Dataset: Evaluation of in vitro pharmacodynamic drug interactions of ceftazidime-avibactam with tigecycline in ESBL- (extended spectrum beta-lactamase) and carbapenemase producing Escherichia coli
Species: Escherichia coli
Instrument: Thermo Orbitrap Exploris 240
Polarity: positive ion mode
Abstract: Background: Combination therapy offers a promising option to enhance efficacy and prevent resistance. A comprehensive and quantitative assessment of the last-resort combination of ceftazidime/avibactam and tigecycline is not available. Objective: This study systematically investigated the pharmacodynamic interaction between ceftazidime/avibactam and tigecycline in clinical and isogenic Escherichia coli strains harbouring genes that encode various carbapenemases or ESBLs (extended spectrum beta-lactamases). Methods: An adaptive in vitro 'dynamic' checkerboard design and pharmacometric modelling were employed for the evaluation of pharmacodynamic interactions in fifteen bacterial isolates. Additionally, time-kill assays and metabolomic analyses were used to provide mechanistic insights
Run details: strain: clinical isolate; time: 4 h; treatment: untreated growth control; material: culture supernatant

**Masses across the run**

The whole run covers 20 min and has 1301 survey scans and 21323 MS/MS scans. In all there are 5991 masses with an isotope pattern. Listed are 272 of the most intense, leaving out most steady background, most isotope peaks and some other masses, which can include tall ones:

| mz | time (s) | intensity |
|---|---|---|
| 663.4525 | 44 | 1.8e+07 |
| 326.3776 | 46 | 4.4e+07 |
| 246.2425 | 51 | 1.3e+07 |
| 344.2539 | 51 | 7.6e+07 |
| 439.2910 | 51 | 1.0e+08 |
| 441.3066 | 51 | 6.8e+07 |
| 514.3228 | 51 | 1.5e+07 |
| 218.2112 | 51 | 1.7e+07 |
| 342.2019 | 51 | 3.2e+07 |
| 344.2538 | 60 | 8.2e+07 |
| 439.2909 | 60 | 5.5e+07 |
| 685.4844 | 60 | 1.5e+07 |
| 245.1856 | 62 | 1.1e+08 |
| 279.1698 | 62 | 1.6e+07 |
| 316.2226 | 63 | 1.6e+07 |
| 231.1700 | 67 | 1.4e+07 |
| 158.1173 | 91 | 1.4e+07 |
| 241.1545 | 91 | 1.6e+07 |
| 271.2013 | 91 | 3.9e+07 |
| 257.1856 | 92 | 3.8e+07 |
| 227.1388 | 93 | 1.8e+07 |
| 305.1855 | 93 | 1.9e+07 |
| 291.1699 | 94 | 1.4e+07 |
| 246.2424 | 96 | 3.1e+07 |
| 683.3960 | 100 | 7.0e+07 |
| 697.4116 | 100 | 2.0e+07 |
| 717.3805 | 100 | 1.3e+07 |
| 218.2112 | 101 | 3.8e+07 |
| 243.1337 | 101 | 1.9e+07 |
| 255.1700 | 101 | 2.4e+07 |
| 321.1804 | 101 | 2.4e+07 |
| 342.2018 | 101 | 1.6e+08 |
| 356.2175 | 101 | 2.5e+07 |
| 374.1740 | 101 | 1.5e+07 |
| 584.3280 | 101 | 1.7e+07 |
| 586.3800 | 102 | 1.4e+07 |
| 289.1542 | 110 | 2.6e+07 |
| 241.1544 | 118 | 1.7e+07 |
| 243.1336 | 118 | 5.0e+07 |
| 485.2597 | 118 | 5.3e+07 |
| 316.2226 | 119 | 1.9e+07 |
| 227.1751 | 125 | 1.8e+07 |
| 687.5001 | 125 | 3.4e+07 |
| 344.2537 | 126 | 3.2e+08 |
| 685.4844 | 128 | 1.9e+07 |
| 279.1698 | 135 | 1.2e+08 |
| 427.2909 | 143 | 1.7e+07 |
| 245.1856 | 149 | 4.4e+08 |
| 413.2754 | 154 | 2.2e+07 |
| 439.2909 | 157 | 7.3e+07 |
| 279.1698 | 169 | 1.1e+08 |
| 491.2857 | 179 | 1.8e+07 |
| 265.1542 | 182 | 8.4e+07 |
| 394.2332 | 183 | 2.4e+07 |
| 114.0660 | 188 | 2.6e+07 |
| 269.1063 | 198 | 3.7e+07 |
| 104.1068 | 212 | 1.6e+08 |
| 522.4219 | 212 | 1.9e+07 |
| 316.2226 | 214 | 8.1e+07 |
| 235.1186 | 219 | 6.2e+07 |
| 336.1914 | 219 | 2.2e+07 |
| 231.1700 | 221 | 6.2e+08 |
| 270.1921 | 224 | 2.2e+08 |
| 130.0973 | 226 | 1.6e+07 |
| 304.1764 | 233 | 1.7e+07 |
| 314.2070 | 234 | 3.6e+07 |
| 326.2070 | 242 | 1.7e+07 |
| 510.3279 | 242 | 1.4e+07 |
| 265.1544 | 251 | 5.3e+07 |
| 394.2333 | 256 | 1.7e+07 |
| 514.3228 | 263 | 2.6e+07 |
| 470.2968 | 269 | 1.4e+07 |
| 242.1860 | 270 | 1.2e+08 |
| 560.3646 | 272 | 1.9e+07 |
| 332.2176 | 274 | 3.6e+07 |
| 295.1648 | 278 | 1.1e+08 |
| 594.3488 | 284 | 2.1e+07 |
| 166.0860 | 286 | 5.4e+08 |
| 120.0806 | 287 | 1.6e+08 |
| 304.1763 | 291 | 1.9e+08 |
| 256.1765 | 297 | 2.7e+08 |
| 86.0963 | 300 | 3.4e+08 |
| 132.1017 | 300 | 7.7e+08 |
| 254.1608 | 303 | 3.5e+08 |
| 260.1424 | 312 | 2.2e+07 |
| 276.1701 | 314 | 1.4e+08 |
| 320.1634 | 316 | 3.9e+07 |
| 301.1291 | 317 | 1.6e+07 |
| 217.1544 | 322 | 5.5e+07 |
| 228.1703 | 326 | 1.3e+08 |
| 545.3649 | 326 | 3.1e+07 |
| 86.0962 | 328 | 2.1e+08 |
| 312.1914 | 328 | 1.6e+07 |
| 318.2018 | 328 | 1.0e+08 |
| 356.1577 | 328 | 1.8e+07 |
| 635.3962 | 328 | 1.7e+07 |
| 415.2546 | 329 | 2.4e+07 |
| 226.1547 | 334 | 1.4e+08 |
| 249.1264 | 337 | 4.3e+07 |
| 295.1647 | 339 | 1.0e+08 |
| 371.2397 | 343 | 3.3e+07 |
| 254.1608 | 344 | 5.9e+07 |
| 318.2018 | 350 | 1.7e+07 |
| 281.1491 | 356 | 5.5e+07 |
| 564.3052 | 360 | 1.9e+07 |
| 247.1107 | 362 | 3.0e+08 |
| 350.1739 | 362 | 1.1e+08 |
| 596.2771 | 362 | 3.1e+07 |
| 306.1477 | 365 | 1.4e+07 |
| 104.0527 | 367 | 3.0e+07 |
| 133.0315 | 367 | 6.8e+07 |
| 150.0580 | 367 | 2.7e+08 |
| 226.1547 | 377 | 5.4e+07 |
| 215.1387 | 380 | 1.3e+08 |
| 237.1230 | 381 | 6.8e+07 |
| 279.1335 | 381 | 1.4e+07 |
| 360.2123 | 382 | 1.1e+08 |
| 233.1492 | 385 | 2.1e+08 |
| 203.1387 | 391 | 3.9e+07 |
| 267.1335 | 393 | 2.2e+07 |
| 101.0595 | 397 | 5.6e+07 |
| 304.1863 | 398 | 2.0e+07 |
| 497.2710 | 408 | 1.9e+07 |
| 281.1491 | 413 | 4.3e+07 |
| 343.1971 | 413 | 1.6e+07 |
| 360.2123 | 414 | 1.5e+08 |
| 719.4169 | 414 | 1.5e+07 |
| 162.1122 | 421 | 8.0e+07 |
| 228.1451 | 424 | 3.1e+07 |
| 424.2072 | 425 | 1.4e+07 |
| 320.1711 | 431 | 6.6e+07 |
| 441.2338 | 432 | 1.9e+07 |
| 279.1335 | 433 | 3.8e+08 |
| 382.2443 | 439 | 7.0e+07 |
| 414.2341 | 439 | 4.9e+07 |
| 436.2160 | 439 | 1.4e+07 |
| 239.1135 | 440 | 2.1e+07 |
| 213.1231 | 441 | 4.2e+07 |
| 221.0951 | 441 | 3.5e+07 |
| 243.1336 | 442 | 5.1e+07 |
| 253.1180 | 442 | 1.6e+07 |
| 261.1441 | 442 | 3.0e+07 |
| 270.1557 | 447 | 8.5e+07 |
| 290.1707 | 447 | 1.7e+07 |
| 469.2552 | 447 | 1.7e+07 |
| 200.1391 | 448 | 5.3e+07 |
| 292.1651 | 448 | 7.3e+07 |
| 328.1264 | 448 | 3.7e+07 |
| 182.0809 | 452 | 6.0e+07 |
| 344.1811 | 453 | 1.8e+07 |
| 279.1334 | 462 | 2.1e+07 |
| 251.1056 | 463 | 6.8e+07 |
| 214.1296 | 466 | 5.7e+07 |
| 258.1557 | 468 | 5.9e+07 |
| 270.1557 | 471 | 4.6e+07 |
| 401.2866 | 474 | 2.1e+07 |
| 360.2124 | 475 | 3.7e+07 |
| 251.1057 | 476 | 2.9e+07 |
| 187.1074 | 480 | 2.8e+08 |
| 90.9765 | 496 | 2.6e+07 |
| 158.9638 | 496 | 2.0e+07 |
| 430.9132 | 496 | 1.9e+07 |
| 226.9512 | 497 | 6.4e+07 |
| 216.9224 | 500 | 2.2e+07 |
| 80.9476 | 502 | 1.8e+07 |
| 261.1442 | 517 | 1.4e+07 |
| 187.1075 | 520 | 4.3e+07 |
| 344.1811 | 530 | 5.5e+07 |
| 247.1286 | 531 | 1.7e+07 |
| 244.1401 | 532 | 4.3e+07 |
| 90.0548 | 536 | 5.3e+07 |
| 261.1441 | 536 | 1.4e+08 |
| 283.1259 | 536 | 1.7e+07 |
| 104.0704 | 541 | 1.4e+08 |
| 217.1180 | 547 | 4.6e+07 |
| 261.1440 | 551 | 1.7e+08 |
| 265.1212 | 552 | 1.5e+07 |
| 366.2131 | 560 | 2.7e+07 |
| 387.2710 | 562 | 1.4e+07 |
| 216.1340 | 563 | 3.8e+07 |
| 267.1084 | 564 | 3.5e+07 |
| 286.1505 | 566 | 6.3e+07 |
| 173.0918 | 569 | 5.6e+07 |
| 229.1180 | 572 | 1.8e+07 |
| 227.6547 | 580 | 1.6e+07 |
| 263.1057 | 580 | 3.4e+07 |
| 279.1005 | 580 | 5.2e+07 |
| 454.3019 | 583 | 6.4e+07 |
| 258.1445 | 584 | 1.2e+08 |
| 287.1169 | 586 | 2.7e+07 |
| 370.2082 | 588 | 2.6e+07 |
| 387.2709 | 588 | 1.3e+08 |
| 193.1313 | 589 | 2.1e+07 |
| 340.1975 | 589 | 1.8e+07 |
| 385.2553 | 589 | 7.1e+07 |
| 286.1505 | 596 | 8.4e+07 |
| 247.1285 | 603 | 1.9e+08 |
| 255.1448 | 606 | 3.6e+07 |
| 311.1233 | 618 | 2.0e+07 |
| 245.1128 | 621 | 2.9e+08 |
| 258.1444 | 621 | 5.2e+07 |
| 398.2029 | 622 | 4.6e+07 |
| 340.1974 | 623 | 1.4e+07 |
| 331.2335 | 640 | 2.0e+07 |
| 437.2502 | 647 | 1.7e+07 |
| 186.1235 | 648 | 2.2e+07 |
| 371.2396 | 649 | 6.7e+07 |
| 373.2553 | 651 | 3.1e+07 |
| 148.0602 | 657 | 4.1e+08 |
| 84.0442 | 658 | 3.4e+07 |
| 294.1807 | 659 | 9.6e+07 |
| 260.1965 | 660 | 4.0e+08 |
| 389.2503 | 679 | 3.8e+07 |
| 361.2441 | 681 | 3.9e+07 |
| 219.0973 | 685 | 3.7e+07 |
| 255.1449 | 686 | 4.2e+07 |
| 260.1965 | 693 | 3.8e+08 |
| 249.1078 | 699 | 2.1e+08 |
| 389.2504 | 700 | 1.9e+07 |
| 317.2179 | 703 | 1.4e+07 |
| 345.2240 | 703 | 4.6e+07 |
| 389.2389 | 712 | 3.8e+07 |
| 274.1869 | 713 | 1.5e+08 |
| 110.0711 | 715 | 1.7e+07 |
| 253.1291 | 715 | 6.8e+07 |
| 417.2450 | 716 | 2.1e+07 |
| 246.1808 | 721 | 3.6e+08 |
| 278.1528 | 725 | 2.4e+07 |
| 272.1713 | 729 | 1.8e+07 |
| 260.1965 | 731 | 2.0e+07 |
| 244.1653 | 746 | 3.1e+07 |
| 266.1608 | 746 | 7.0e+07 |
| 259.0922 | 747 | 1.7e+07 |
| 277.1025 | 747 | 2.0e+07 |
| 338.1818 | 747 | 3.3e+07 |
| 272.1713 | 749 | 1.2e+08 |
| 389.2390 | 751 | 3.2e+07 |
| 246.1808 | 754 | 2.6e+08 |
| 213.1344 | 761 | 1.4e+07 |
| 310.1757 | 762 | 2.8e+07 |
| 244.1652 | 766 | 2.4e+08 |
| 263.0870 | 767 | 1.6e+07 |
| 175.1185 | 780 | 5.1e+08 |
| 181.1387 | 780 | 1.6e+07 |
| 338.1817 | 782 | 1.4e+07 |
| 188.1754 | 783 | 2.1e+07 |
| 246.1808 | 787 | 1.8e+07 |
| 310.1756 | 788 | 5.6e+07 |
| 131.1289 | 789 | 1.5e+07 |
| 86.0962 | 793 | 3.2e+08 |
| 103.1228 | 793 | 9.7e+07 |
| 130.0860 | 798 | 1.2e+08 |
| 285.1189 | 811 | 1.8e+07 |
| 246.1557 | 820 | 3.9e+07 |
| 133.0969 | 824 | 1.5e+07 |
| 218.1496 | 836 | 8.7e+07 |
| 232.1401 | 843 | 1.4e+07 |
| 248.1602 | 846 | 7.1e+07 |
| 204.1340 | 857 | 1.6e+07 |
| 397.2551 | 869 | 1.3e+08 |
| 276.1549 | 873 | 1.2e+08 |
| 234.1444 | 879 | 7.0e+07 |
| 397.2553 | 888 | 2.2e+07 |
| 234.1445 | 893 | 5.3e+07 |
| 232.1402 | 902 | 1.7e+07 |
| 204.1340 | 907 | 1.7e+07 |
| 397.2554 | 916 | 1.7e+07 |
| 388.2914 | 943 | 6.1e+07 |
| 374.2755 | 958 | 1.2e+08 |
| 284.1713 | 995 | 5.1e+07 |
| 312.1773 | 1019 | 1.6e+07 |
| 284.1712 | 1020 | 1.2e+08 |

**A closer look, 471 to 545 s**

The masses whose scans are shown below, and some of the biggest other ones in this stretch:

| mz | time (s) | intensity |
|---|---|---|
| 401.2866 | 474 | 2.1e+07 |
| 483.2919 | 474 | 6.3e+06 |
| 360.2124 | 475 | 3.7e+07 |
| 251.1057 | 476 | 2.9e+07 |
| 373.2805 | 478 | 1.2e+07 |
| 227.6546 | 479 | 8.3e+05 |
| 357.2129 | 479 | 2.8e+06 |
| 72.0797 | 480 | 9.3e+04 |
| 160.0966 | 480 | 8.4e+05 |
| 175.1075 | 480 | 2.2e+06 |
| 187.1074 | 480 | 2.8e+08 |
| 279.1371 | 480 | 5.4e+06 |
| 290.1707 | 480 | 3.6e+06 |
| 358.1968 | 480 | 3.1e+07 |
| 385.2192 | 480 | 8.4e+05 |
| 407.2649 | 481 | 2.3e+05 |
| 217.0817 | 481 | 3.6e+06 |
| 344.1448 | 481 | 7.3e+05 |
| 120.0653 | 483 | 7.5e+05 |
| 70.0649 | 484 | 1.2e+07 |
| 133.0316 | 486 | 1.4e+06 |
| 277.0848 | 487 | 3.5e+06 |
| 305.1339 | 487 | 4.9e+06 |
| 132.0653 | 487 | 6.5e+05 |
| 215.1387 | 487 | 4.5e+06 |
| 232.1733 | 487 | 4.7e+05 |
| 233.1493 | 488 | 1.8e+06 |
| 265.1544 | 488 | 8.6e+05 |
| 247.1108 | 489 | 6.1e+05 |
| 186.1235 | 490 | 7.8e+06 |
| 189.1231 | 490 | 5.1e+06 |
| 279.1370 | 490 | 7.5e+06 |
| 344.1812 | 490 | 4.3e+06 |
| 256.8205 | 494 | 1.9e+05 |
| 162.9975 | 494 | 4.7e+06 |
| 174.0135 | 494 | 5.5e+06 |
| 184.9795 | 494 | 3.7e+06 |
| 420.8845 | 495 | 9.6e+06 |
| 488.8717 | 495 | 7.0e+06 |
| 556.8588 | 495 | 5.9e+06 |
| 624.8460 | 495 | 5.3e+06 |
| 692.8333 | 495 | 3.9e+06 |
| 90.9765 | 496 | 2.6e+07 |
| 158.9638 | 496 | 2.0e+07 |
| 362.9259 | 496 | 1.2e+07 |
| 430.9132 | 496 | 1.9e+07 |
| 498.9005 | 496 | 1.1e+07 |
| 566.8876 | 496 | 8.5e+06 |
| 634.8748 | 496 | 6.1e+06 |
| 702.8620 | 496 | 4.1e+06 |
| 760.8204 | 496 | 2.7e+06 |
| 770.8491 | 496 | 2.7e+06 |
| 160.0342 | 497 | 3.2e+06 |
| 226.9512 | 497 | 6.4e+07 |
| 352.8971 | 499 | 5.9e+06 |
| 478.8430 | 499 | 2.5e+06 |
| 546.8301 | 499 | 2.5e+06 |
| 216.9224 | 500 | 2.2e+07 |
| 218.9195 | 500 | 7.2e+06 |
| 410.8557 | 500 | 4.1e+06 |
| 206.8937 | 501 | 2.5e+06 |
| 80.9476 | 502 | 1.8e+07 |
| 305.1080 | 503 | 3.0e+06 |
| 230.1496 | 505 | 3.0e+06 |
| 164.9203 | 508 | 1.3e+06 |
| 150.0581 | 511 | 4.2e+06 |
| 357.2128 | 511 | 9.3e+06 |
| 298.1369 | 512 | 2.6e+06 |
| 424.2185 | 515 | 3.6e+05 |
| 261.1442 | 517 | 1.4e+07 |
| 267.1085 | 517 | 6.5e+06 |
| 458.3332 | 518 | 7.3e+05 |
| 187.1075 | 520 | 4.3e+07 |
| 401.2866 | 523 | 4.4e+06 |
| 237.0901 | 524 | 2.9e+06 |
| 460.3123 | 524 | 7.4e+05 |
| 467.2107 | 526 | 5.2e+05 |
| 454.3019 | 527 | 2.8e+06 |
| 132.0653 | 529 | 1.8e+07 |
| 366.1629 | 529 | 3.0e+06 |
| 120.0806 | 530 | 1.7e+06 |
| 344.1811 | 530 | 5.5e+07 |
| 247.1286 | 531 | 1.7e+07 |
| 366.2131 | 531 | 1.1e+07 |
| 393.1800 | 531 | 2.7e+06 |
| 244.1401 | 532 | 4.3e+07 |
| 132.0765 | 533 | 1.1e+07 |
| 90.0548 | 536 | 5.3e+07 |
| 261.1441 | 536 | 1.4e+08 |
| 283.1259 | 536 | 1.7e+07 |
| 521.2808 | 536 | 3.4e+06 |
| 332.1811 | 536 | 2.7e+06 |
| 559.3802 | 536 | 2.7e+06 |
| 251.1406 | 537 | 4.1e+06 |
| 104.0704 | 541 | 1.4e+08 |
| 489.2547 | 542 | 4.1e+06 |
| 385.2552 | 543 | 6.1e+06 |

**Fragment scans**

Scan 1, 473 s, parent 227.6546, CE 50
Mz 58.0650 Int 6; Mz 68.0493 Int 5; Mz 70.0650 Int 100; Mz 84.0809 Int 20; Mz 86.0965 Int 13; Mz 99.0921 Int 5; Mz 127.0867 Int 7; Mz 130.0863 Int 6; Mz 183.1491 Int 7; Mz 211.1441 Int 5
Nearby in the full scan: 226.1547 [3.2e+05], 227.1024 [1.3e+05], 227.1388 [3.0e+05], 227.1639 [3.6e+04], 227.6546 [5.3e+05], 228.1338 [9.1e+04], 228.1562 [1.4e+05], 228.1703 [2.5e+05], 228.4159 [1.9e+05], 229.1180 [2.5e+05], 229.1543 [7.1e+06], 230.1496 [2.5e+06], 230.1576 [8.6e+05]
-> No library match. No confident formula.

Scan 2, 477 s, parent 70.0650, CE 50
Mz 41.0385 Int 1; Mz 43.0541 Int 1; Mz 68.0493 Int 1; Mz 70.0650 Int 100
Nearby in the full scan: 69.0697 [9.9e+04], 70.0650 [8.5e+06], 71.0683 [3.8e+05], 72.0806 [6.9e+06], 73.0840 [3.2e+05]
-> Composition C4H8N+; not identified further. Possibly formed in the source.
Peak formulas, by exact mass:
- m/z 41.0385 C3H5+
- m/z 43.0541 C3H7+
- m/z 70.0650 C4H8N+ (precursor)

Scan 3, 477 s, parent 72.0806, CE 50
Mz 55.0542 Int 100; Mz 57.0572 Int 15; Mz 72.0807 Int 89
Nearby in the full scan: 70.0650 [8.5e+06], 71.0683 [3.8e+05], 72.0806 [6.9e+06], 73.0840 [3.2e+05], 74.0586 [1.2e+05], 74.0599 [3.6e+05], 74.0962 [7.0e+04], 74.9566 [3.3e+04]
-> Composition C4H10N+; not identified further. Possibly formed in the source.
Peak formulas, by exact mass:
- m/z 55.0542 C4H7+
- m/z 72.0807 C4H10N+ (precursor)

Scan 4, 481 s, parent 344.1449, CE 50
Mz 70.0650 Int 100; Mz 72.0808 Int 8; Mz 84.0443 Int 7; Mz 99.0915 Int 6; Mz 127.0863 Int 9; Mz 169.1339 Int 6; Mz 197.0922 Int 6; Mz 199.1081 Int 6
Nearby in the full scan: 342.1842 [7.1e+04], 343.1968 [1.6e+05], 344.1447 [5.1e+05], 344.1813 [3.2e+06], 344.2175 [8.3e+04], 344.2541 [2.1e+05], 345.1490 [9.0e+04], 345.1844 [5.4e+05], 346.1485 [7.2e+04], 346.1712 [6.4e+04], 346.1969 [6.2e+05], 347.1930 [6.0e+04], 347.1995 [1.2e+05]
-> C14H22N3O7+; most likely C14H21N3O7 as [M+H]+. No structure assigned.
Peak formulas, by exact mass:
- m/z 70.0650 C4H8N+
- m/z 72.0808 C4H10N+
- m/z 84.0443 C4H6NO+
- m/z 99.0915 C5H11N2+
- m/z 127.0863 C6H11N2O+
- m/z 169.1339 C9H17N2O+
- m/z 197.0922 C9H13N2O3+
- m/z 199.1081 C9H15N2O3+

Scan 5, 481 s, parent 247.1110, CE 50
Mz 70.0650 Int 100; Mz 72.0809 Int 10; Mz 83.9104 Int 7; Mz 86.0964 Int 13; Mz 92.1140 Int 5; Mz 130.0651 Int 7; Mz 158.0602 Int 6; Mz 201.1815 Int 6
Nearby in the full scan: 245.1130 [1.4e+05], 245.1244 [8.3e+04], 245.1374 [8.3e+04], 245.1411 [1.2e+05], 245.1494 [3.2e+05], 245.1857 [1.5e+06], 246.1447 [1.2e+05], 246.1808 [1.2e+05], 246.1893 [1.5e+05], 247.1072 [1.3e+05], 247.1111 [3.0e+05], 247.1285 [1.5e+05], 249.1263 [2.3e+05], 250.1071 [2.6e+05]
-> [M+H]+ of C10H18N2O3S; a weak lead is Methionylproline, CSCCC(N)C(=O)N1CCCC1C(=O)O or something close to it.
Peak formulas, by exact mass:
- m/z 70.0650 C4H8N+
- m/z 72.0809 C4H10N+
- m/z 86.0964 C5H12N+
- m/z 130.0651 C9H8N+

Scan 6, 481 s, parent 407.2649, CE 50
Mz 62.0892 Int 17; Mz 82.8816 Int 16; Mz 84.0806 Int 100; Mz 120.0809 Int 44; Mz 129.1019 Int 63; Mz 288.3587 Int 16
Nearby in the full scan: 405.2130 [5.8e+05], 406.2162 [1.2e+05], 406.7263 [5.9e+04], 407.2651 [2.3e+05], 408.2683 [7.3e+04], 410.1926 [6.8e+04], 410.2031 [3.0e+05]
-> [M+H]+ of C21H34N4O4; a weak lead is Lys-Phe-Leu, CC(C)CC(NC(=O)C(Cc1ccccc1)NC(=O)C(N)CCCCN)C(=O)O or something close to it.
Peak formulas, by exact mass:
- m/z 84.0806 C5H10N+
- m/z 120.0809 C8H10N+
- m/z 129.1019 C6H13N2O+
Possible structures for C21H34N4O4 [M+H]+ (probability):
- 0.08 Lys-Phe-Leu, CC(C)CC(NC(=O)C(Cc1ccccc1)NC(=O)C(N)CCCCN)C(=O)O
- 0.05 Lys-Phe-Ile, CCC(C)C(NC(=O)C(Cc1ccccc1)NC(=O)C(N)CCCCN)C(=O)O
- 0.87 something else

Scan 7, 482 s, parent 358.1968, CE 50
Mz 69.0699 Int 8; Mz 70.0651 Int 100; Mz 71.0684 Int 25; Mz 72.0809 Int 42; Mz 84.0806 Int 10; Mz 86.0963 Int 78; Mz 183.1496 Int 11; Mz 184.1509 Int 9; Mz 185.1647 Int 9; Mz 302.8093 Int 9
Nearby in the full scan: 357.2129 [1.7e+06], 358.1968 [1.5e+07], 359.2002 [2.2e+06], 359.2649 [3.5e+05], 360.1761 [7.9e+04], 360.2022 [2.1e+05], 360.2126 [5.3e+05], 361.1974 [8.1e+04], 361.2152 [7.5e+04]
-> [M+H]+ of C16H27N3O6; a weak lead is Pro-Glu-Ile, CCC(C)C(NC(=O)C(CCC(=O)O)NC(=O)C1CCCN1)C(=O)O or something close to it.
Peak formulas, by exact mass:
- m/z 69.0699 C5H9+
- m/z 70.0651 C4H8N+
- m/z 72.0809 C4H10N+
- m/z 84.0806 C5H10N+
- m/z 86.0963 C5H12N+
- m/z 183.1496 C10H19N2O+
- m/z 185.1647 C10H21N2O+

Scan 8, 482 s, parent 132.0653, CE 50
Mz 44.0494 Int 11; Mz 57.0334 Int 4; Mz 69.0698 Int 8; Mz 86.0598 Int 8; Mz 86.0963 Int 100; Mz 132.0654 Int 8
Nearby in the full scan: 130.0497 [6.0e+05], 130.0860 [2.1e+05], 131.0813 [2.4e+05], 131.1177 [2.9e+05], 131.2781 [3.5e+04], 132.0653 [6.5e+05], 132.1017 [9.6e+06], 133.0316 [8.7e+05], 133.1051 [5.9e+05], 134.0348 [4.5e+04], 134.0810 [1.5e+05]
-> Composition C5H10NO3+; not identified further. Much of the strong signal is not assigned to this ion. The spectrum may be mixed.

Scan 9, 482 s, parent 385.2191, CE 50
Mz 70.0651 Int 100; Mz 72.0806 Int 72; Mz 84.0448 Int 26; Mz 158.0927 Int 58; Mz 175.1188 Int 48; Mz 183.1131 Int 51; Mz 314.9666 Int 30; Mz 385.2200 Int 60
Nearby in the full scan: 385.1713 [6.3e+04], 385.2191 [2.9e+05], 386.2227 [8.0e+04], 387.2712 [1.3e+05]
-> [M+H]+ of C16H28N6O5; a weak lead is PyroGlu-Val-Arg, CC(C)C(NC(=O)C1CCC(=O)N1)C(=O)NC(CCCN=C(N)N)C(=O)O or something close to it. Class: Polypeptides.
Peak formulas, by exact mass:
- m/z 70.0651 C4H8N+
- m/z 72.0806 C4H10N+
- m/z 84.0448 C4H6NO+
- m/z 158.0927 C6H12N3O2+
- m/z 175.1188 C6H15N4O2+
- m/z 183.1131 C9H15N2O2+
- m/z 385.2200 C16H29N6O5+ (precursor)

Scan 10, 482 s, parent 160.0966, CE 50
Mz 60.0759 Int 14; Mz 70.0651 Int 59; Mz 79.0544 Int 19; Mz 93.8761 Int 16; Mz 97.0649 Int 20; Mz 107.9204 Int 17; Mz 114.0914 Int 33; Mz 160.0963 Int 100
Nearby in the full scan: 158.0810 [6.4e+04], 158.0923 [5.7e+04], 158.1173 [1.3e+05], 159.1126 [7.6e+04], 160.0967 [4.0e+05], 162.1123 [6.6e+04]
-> C7H14NO3+; most likely C7H13NO3 as [M+H]+. No structure assigned.
Peak formulas, by exact mass:
- m/z 70.0651 C4H8N+
- m/z 79.0544 C6H7+
- m/z 97.0649 C6H9O+
- m/z 114.0914 C6H12NO+
- m/z 160.0963 C7H14NO3+ (precursor)

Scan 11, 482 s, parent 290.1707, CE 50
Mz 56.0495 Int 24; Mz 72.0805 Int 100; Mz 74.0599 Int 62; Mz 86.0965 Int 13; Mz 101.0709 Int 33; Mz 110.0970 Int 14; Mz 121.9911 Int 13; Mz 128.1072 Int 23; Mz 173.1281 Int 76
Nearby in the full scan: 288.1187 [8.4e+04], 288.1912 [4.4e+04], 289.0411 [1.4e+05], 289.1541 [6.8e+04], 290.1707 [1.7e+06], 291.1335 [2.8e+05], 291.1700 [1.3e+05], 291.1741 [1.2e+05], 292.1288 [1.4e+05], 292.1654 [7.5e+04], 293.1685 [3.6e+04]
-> [M+H]+ of C12H23N3O5; a weak lead is Thr-Val-Ala, CC(NC(=O)C(NC(=O)C(N)C(C)O)C(C)C)C(=O)O or something close to it.
Peak formulas, by exact mass:
- m/z 56.0495 C3H6N+
- m/z 72.0805 C4H10N+
- m/z 74.0599 C3H8NO+
- m/z 86.0965 C5H12N+
- m/z 101.0709 C4H9N2O+
- m/z 110.0970 C7H12N+
- m/z 128.1072 C7H14NO+
- m/z 173.1281 C8H17N2O2+

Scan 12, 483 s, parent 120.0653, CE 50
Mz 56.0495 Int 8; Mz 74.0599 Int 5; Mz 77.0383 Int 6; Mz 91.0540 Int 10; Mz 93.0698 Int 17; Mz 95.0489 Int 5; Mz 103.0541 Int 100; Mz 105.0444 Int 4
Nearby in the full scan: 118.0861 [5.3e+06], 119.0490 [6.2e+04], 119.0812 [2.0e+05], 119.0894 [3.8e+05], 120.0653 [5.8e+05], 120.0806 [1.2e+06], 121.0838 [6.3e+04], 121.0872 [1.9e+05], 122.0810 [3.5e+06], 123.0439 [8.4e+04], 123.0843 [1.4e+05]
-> Composition C4H10NO3+; not identified further. The spectrum may be mixed.

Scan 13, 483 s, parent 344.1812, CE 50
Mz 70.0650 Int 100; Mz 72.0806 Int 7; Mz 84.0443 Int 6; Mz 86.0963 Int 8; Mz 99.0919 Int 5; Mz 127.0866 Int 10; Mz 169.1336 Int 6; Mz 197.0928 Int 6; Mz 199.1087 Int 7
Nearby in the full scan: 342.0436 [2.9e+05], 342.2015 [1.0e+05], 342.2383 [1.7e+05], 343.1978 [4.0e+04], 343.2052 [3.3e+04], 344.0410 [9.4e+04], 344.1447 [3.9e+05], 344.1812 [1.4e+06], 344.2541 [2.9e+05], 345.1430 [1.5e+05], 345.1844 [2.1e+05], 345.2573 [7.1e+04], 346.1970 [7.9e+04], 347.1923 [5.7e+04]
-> [M+H]+ of C15H25N3O6; a weak lead is Pro-Glu-Val, CC(C)C(NC(=O)C(CCC(=O)O)NC(=O)C1CCCN1)C(=O)O or something close to it.
Peak formulas, by exact mass:
- m/z 70.0650 C4H8N+
- m/z 72.0806 C4H10N+
- m/z 84.0443 C4H6NO+
- m/z 86.0963 C5H12N+
- m/z 99.0919 C5H11N2+
- m/z 127.0866 C6H11N2O+
- m/z 169.1336 C9H17N2O+

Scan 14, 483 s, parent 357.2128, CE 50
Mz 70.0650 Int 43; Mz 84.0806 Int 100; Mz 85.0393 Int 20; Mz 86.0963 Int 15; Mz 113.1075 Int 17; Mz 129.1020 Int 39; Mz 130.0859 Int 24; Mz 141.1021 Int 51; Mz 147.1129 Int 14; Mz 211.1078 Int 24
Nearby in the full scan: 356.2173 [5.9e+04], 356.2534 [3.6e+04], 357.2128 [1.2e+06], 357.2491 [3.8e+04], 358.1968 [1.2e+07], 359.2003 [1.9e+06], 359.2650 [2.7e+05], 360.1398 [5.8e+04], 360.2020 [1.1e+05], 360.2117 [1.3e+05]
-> C16H29N4O5+; most likely C16H28N4O5 as [M+H]+. No structure assigned.
Peak formulas, by exact mass:
- m/z 70.0650 C4H8N+
- m/z 84.0806 C5H10N+
- m/z 85.0393 C3H5N2O+
- m/z 86.0963 C5H12N+
- m/z 113.1075 C6H13N2+
- m/z 129.1020 C6H13N2O+
- m/z 130.0859 C6H12NO2+
- m/z 141.1021 C7H13N2O+
- m/z 147.1129 C6H15N2O2+
- m/z 211.1078 C10H15N2O3+
Possible structures for C16H28N4O5 [M+H]+ (probability):
- 0.26 PyroGlu-Val-Lys, CC(C)C(NC(=O)C1CCC(=O)N1)C(=O)NC(CCCCN)C(=O)O
- 0.74 something else

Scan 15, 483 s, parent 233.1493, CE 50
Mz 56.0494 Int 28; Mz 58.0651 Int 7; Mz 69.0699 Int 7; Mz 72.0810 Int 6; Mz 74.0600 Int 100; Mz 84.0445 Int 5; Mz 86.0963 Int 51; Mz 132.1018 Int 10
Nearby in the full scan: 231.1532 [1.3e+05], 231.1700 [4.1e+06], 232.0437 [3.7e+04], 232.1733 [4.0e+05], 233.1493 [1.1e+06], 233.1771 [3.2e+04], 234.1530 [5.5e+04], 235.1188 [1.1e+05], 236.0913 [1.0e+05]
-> C10H21N2O4+; most likely C10H20N2O4 as [M+H]+. No structure assigned.
Peak formulas, by exact mass:
- m/z 56.0494 C3H6N+
- m/z 58.0651 C3H8N+
- m/z 69.0699 C5H9+
- m/z 72.0810 C4H10N+
- m/z 74.0600 C3H8NO+
- m/z 84.0445 C4H6NO+
- m/z 86.0963 C5H12N+
- m/z 132.1018 C6H14NO2+

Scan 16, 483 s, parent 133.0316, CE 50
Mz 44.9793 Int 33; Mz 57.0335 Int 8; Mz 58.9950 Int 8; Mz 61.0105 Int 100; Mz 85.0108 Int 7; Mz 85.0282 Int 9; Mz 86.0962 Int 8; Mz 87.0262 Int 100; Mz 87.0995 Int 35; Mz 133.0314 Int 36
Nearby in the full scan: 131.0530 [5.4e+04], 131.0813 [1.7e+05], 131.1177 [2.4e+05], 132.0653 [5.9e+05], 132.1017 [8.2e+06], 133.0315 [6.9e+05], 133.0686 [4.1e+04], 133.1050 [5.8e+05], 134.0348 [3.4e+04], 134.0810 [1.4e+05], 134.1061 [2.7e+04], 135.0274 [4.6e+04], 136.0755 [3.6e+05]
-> C5H9O2S+; most likely C5H8O2S as [M+H]+. No structure assigned.
Peak formulas, by exact mass:
- m/z 44.9793 CHS+
- m/z 57.0335 C3H5O+
- m/z 58.9950 C2H3S+
- m/z 61.0105 C2H5S+
- m/z 85.0108 C4H5S+
- m/z 85.0282 C4H5O2+
- m/z 87.0262 C4H7S+
- m/z 133.0314 C5H9O2S+ (precursor)
Possible structures for C5H8O2S [M+H]+ (probability):
- 0.19 3-methylsulfanyloxolan-2-one, CSC1CCOC1=O
- 0.81 something else

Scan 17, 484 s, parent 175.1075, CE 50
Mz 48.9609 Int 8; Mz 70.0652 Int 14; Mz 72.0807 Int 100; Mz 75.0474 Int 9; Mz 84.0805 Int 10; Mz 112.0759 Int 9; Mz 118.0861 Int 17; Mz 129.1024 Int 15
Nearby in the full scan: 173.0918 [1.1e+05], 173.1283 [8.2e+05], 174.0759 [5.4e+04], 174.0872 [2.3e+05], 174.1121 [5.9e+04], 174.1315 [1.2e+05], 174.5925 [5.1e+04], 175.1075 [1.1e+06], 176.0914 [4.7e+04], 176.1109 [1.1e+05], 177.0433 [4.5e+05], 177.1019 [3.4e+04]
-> [M+H]+ of C7H14N2O3; a weak lead is Gly-Val, CC(C)C(NC(=O)CN)C(=O)O or something close to it.
Peak formulas, by exact mass:
- m/z 70.0652 C4H8N+
- m/z 72.0807 C4H10N+
- m/z 84.0805 C5H10N+
- m/z 112.0759 C6H10NO+
- m/z 118.0861 C5H12NO2+
- m/z 129.1024 C6H13N2O+

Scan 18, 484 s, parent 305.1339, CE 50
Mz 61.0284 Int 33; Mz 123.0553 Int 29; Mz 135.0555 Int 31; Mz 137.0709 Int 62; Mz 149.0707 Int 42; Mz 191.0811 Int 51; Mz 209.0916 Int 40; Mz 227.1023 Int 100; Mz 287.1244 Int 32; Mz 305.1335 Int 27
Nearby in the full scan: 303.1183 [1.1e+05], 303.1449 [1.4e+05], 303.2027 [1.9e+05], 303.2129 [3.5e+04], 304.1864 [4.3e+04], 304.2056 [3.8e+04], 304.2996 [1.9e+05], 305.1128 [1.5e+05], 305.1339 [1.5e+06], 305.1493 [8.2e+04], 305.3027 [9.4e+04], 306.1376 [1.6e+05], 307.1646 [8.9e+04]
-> Likely Deoxyfructosazine, OCC(O)C(O)Cc1cnc(C(O)C(O)C(O)CO)cn1 or a close isomer (C12H20N2O7, [M+H]+).
Peak formulas, by exact mass:
- m/z 61.0284 C2H5O2+
- m/z 123.0553 C6H7N2O+
- m/z 135.0555 C7H7N2O+
- m/z 137.0709 C7H9N2O+
- m/z 149.0707 C8H9N2O+
- m/z 191.0811 C10H11N2O2+
- m/z 209.0916 C10H13N2O3+
- m/z 227.1023 C10H15N2O4+
- m/z 287.1244 C12H19N2O6+
- m/z 305.1335 C12H21N2O7+ (precursor)
Possible structures for C12H20N2O7 [M+H]+ (probability):
- 0.30 Deoxyfructosazine, OCC(O)C(O)Cc1cnc(C(O)C(O)C(O)CO)cn1
- 0.11 OCC(O)C(O)Cc1cncc(C(O)C(O)C(O)CO)n1
- 0.59 something else

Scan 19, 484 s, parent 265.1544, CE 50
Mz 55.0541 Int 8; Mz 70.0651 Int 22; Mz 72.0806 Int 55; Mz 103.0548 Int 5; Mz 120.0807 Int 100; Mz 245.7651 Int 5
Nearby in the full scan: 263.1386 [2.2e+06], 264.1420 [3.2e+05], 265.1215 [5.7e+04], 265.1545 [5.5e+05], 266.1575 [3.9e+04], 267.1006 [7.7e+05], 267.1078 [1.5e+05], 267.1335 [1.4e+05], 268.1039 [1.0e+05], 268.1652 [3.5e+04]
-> Likely Valylphenylalanine, CC(C)C(N)C(=O)NC(Cc1ccccc1)C(=O)O or a close isomer (C14H20N2O3, [M+H]+).
Peak formulas, by exact mass:
- m/z 55.0541 C4H7+
- m/z 70.0651 C4H8N+
- m/z 72.0806 C4H10N+
- m/z 103.0548 C8H7+
- m/z 120.0807 C8H10N+
Possible structures for C14H20N2O3 [M+H]+ (probability):
- 0.36 Valylphenylalanine, CC(C)C(N)C(=O)NC(Cc1ccccc1)C(=O)O
- 0.64 something else

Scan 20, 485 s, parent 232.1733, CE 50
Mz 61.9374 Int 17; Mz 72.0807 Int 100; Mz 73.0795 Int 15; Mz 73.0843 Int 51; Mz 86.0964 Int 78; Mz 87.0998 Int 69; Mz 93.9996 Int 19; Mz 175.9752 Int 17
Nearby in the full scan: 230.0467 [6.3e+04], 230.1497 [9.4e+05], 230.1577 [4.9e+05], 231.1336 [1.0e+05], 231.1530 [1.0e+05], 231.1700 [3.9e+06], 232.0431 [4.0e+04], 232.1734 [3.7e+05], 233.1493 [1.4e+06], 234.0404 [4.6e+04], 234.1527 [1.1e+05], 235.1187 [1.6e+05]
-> Composition C11H23N2O3+; not identified further. The selected precursor is its M+1 isotope peak.

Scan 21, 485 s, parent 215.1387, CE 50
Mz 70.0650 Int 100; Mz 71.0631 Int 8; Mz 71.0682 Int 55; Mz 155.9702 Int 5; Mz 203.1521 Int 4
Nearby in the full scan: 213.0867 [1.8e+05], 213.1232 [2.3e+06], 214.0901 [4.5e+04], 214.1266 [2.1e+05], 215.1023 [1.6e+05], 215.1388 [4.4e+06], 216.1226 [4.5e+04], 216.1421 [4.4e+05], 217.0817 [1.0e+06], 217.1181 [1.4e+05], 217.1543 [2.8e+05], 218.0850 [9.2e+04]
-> Ion formula probably C10H19N2O3+.
Peak formulas, by exact mass:
- m/z 70.0650 C4H8N+

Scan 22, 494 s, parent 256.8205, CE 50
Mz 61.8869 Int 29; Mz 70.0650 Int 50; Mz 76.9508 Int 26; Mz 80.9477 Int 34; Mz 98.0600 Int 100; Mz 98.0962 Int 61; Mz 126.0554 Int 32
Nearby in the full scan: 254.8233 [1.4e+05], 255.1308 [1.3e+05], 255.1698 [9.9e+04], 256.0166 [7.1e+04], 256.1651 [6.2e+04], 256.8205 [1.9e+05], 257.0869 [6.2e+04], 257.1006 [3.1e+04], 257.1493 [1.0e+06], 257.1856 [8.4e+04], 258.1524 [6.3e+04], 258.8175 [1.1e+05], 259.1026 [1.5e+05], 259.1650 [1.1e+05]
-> Likely inorganic or metal-containing ion. A better scan would help confirm this. The spectrum may be mixed.

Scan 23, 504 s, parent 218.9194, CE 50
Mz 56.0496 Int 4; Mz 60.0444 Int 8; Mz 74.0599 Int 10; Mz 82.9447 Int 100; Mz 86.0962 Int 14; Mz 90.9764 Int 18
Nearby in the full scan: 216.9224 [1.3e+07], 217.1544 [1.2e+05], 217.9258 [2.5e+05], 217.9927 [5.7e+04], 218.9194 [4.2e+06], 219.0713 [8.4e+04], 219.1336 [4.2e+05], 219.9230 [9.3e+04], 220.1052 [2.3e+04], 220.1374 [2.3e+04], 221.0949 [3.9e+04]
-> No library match. No confident formula.

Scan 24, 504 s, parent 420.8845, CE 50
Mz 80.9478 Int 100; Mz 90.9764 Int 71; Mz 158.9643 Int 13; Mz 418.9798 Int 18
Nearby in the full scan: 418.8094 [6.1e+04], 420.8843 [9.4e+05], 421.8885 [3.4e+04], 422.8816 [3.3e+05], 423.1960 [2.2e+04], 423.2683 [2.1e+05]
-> Likely salt cluster ion: C5H5O10ClNa7+.

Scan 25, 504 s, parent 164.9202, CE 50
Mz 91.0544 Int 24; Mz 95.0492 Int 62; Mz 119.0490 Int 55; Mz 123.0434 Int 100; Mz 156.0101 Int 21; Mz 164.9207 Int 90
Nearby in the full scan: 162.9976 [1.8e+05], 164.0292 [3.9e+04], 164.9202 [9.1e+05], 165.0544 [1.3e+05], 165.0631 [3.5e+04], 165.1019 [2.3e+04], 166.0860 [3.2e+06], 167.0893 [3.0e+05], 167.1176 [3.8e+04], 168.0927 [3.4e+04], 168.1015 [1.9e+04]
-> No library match. No confident formula.

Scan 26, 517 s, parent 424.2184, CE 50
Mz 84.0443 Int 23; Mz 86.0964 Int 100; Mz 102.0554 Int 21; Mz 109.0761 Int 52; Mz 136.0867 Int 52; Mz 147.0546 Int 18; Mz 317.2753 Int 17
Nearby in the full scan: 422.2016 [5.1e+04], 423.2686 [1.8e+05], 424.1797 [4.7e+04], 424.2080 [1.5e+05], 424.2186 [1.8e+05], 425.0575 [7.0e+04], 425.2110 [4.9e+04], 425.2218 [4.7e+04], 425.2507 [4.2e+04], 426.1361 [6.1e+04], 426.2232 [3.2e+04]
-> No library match. Tentative formulas, best first: C19H30N5O6+ 0.34. Fragments with one fitting formula: 147.0546 C8H7N2O+, 136.0867 C7H10N3+, 109.0761 C6H9N2+, 86.0964 C5H12N+, 84.0443 C4H6NO+. Often a marker: 86.0964 (leucine or isoleucine immonium), 84.0443 (glutamate or glutamine fragment); isomers are possible. The spectrum may be mixed.

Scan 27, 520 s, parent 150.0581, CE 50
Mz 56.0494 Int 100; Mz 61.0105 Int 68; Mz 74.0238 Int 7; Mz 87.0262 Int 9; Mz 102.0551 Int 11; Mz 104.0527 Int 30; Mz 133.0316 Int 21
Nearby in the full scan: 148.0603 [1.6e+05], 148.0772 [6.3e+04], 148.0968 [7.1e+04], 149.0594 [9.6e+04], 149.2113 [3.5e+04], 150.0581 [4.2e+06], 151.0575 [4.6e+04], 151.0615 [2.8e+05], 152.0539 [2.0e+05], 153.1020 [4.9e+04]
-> Level 2: Methionine | C5H11NO2S | [M+H]+ | CSCCC(N)C(=O)O.
Peak formulas, by exact mass:
- m/z 56.0494 C3H6N+
- m/z 61.0105 C2H5S+
- m/z 74.0238 C2H4NO2+
- m/z 87.0262 C4H7S+
- m/z 102.0551 C4H8NO2+
- m/z 104.0527 C4H10NS+
- m/z 133.0316 C5H9O2S+

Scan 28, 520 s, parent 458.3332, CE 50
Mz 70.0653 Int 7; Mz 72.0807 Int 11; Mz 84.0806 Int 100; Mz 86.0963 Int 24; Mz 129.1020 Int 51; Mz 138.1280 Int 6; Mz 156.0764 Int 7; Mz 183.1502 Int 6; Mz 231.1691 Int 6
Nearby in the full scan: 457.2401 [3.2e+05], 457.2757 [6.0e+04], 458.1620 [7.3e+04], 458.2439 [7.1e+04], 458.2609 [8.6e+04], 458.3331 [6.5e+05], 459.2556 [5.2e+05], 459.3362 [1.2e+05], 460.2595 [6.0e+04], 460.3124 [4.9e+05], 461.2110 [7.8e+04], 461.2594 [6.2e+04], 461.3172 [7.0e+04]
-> Composition C22H44N5O5+; not identified further.
Peak formulas, by exact mass:
- m/z 70.0653 C4H8N+
- m/z 72.0807 C4H10N+
- m/z 84.0806 C5H10N+
- m/z 86.0963 C5H12N+
- m/z 129.1020 C6H13N2O+
- m/z 138.1280 C9H16N+
- m/z 156.0764 C6H10N3O2+

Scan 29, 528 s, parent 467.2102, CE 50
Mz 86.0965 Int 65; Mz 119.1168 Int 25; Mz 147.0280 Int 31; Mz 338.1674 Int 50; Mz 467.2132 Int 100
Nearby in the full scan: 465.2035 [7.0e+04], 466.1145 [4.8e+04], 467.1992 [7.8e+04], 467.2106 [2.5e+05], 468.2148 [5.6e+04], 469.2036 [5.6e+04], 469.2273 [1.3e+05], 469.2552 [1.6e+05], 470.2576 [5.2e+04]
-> C19H32N4NaO8+; most likely C19H32N4O8 as [M+Na]+. No structure assigned. Another ion of the same compound would help confirm this.
Peak formulas, by exact mass:
- m/z 86.0965 C5H12N+
- m/z 119.1168 C5H15N2O+
- m/z 338.1674 C14H25N3NaO5+
- m/z 467.2132 C19H32N4NaO8+ (precursor)

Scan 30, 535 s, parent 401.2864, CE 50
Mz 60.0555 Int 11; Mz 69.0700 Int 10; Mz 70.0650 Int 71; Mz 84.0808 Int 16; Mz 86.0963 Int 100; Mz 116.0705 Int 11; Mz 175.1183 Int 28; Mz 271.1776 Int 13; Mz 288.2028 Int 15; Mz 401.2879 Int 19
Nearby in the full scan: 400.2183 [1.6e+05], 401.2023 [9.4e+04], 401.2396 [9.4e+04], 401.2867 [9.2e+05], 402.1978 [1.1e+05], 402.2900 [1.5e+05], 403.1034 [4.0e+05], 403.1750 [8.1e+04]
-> [M+H]+ of C18H36N6O4: isoleucylleucylarginine, CCC(C)C(N)C(=O)NC(CC(C)C)C(=O)NC(CCCN=C(N)N)C(=O)O, or an isomer much like it.
Peak formulas, by exact mass:
- m/z 69.0700 C5H9+
- m/z 70.0650 C4H8N+
- m/z 84.0808 C5H10N+
- m/z 86.0963 C5H12N+
- m/z 116.0705 C5H10NO2+
- m/z 175.1183 C6H15N4O2+
- m/z 288.2028 C12H26N5O3+
- m/z 401.2879 C18H37N6O4+ (precursor)

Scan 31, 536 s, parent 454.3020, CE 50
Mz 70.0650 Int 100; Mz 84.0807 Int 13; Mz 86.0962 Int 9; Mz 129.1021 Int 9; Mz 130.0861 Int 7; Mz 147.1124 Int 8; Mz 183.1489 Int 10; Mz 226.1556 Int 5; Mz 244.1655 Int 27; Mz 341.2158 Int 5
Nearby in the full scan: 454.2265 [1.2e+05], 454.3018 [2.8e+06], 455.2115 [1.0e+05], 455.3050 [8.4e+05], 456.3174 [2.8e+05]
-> C22H40N5O5+; most likely C22H39N5O5 as [M+H]+. No structure assigned.
Peak formulas, by exact mass:
- m/z 70.0650 C4H8N+
- m/z 84.0807 C5H10N+
- m/z 86.0962 C5H12N+
- m/z 129.1021 C6H13N2O+
- m/z 130.0861 C6H12NO2+
- m/z 147.1124 C6H15N2O2+
- m/z 183.1489 C10H19N2O+
- m/z 226.1556 C11H20N3O2+
- m/z 244.1655 C11H22N3O3+
Possible structures for C22H39N5O5 [M+H]+ (probability):
- 0.20 CCC(C)C(N)C(=O)N1CCCC1C(=O)N1CCCC1C(=O)NC(CCCCN)C(=O)O (in silico)
- 0.80 something else

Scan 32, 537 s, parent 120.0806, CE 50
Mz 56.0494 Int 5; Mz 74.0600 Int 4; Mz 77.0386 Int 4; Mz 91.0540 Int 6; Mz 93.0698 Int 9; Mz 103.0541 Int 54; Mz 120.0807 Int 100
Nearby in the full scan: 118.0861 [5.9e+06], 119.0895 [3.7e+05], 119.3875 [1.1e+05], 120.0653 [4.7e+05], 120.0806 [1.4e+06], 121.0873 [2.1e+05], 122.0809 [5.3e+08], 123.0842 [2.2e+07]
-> Composition C8H10N+; not identified further. Possibly formed in the source.
Peak formulas, by exact mass:
- m/z 56.0494 C3H6N+
- m/z 77.0386 C6H5+
- m/z 91.0540 C7H7+
- m/z 93.0698 C7H9+
- m/z 103.0541 C8H7+
- m/z 120.0807 C8H10N+ (precursor)

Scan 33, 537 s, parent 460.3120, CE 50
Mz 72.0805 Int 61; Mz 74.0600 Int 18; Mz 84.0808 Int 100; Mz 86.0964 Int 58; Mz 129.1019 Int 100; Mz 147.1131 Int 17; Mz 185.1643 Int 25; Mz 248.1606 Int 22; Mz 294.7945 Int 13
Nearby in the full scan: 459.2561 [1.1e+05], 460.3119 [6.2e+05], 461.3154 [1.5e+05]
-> C21H42N5O6+; most likely C21H41N5O6 as [M+H]+. No structure assigned.
Peak formulas, by exact mass:
- m/z 72.0805 C4H10N+
- m/z 74.0600 C3H8NO+
- m/z 84.0808 C5H10N+
- m/z 86.0964 C5H12N+
- m/z 129.1019 C6H13N2O+
- m/z 147.1131 C6H15N2O2+
- m/z 185.1643 C10H21N2O+
- m/z 248.1606 C10H22N3O4+
Possible structures for C21H41N5O6 [M+H]+ (probability):
- 0.14 CCC(C)C(NC(=O)C(N)C(C)C)C(=O)NC(C(=O)NC(CCCCN)C(=O)O)C(C)O (in silico)
- 0.86 something else

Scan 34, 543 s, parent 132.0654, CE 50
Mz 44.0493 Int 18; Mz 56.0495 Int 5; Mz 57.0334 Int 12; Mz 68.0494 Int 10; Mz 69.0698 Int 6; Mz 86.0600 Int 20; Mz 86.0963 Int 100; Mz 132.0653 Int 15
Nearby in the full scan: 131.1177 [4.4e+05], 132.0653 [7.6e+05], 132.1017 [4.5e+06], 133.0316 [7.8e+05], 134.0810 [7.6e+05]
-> Composition C5H10NO3+; not identified further. Much of the strong signal is not assigned to this ion. The spectrum may be mixed.

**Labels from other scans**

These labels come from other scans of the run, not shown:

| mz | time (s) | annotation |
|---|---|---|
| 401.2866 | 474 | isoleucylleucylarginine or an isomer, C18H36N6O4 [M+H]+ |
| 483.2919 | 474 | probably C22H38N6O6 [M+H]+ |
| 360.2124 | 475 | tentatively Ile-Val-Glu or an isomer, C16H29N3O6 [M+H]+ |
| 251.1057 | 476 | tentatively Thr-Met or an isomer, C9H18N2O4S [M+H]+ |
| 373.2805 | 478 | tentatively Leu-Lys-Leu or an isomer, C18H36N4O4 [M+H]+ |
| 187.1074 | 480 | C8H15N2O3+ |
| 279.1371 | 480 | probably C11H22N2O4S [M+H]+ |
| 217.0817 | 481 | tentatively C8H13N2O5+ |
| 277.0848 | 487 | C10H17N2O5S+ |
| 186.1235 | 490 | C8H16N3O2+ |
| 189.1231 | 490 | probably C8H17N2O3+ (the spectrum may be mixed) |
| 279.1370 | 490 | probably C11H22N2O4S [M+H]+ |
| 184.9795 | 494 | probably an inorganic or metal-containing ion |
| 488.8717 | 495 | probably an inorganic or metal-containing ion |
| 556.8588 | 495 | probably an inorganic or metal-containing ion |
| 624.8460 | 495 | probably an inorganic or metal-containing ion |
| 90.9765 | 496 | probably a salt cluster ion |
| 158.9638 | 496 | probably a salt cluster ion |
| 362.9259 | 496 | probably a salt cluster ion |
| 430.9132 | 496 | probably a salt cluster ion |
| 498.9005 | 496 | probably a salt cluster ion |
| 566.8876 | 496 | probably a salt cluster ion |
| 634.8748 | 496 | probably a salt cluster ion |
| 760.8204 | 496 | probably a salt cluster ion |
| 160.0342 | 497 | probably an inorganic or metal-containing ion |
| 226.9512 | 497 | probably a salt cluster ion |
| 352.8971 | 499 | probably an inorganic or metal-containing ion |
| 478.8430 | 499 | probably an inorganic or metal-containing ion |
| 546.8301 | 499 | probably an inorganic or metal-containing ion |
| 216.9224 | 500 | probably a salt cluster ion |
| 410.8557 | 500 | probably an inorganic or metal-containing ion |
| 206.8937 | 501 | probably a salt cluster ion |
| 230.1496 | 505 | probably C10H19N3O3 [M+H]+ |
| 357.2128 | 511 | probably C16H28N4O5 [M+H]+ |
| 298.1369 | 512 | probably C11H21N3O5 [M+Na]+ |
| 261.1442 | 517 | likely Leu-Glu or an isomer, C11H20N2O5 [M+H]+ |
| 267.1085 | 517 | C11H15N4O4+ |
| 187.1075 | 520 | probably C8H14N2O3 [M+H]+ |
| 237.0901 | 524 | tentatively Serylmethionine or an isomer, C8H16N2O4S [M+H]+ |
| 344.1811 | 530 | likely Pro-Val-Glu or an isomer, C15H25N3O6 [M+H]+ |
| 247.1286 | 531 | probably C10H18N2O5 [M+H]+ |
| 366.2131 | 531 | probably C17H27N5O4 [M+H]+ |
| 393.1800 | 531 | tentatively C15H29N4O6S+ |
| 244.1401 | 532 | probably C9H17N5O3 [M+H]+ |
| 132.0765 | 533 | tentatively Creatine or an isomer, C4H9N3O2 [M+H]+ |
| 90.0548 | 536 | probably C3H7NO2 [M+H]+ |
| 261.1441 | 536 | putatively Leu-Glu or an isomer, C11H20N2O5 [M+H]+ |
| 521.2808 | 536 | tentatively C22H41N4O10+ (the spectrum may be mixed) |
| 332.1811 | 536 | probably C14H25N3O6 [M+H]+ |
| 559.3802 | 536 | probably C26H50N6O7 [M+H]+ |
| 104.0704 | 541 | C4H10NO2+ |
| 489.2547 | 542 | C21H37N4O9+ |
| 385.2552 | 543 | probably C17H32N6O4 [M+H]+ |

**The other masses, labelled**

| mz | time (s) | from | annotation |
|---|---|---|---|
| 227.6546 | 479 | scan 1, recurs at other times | unlabelled (perhaps background, or a peak's tail) |
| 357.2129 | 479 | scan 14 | probably C16H28N4O5 [M+H]+ |
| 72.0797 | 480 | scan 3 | C4H10N+ |
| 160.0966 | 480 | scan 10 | probably C7H13NO3 [M+H]+ |
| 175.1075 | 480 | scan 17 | tentatively Gly-Val or an isomer, C7H14N2O3 [M+H]+ |
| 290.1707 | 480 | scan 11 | tentatively Thr-Val-Ala or an isomer, C12H23N3O5 [M+H]+ |
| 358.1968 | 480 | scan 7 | tentatively Pro-Glu-Ile or an isomer, C16H27N3O6 [M+H]+ |
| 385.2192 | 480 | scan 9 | tentatively PyroGlu-Val-Arg or an isomer, C16H28N6O5 [M+H]+ |
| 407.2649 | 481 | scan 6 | tentatively Lys-Phe-Leu or an isomer, C21H34N4O4 [M+H]+ |
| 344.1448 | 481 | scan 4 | probably C14H21N3O7 [M+H]+ |
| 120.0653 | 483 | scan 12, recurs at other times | probably C4H10NO3+ (the spectrum may be mixed) (perhaps background, or a peak's tail) |
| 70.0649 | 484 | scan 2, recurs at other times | C4H8N+ (perhaps background, or a peak's tail) |
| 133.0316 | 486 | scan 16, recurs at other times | probably C5H8O2S [M+H]+ (perhaps background, or a peak's tail) |
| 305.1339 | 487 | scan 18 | likely Deoxyfructosazine or an isomer, C12H20N2O7 [M+H]+ |
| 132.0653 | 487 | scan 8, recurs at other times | probably C5H10NO3+ (the spectrum may be mixed) (perhaps background, or a peak's tail) |
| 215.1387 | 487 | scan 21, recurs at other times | tentatively C10H19N2O3+ (perhaps background, or a peak's tail) |
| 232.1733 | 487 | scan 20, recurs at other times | perhaps an isotope peak of C11H23N2O3+ (perhaps background, or a peak's tail) |
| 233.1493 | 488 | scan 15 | probably C10H20N2O4 [M+H]+ |
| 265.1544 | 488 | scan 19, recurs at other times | likely Valylphenylalanine or an isomer, C14H20N2O3 [M+H]+ (perhaps background, or a peak's tail) |
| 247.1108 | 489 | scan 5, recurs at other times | tentatively Methionylproline or an isomer, C10H18N2O3S [M+H]+ (perhaps background, or a peak's tail) |
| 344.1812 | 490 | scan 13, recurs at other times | tentatively Pro-Glu-Val or an isomer, C15H25N3O6 [M+H]+ (perhaps background, or a peak's tail) |
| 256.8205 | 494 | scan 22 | probably an inorganic or metal-containing ion |
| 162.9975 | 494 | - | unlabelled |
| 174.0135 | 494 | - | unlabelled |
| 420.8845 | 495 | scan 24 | probably a salt cluster ion |
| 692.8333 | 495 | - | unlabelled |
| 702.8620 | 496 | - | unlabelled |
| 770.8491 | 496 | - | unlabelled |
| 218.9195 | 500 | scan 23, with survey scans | probably an isotope peak of 216.9224 |
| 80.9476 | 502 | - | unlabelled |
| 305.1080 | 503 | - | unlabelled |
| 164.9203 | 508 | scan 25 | unlabelled |
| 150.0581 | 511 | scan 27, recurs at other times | putatively Methionine, C5H11NO2S [M+H]+ (perhaps background, or a peak's tail) |
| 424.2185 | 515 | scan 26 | unlabelled |
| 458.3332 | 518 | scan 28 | C22H44N5O5+ |
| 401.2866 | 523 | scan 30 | isoleucylleucylarginine or an isomer, C18H36N6O4 [M+H]+ |
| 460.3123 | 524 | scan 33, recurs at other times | probably C21H41N5O6 [M+H]+ (perhaps background, or a peak's tail) |
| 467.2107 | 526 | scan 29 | probably C19H32N4O8 [M+Na]+ |
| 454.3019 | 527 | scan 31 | probably C22H39N5O5 [M+H]+ |
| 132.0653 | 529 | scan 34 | probably C5H10NO3+ (the spectrum may be mixed) |
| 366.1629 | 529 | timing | probably [M+Na]+ of the molecule that gives 344.1811 (likely Pro-Val-Glu or an isomer) |
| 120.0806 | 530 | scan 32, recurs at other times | C8H10N+ (perhaps background, or a peak's tail) |
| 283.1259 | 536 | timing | probably [M+Na]+ of the molecule that gives 261.1441 (putatively Leu-Glu or an isomer) |
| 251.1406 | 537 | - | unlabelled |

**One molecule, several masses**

- At 530 s, 2 masses probably come from one molecule, likely Pro-Val-Glu or an isomer (C15H25N3O6): 344.1811 [M+H]+ and 366.1629 [M+Na]+.
- At 536 s, 2 masses probably come from one molecule, putatively Leu-Glu or an isomer (C11H20N2O5): 261.1441 [M+H]+ and 283.1259 [M+Na]+.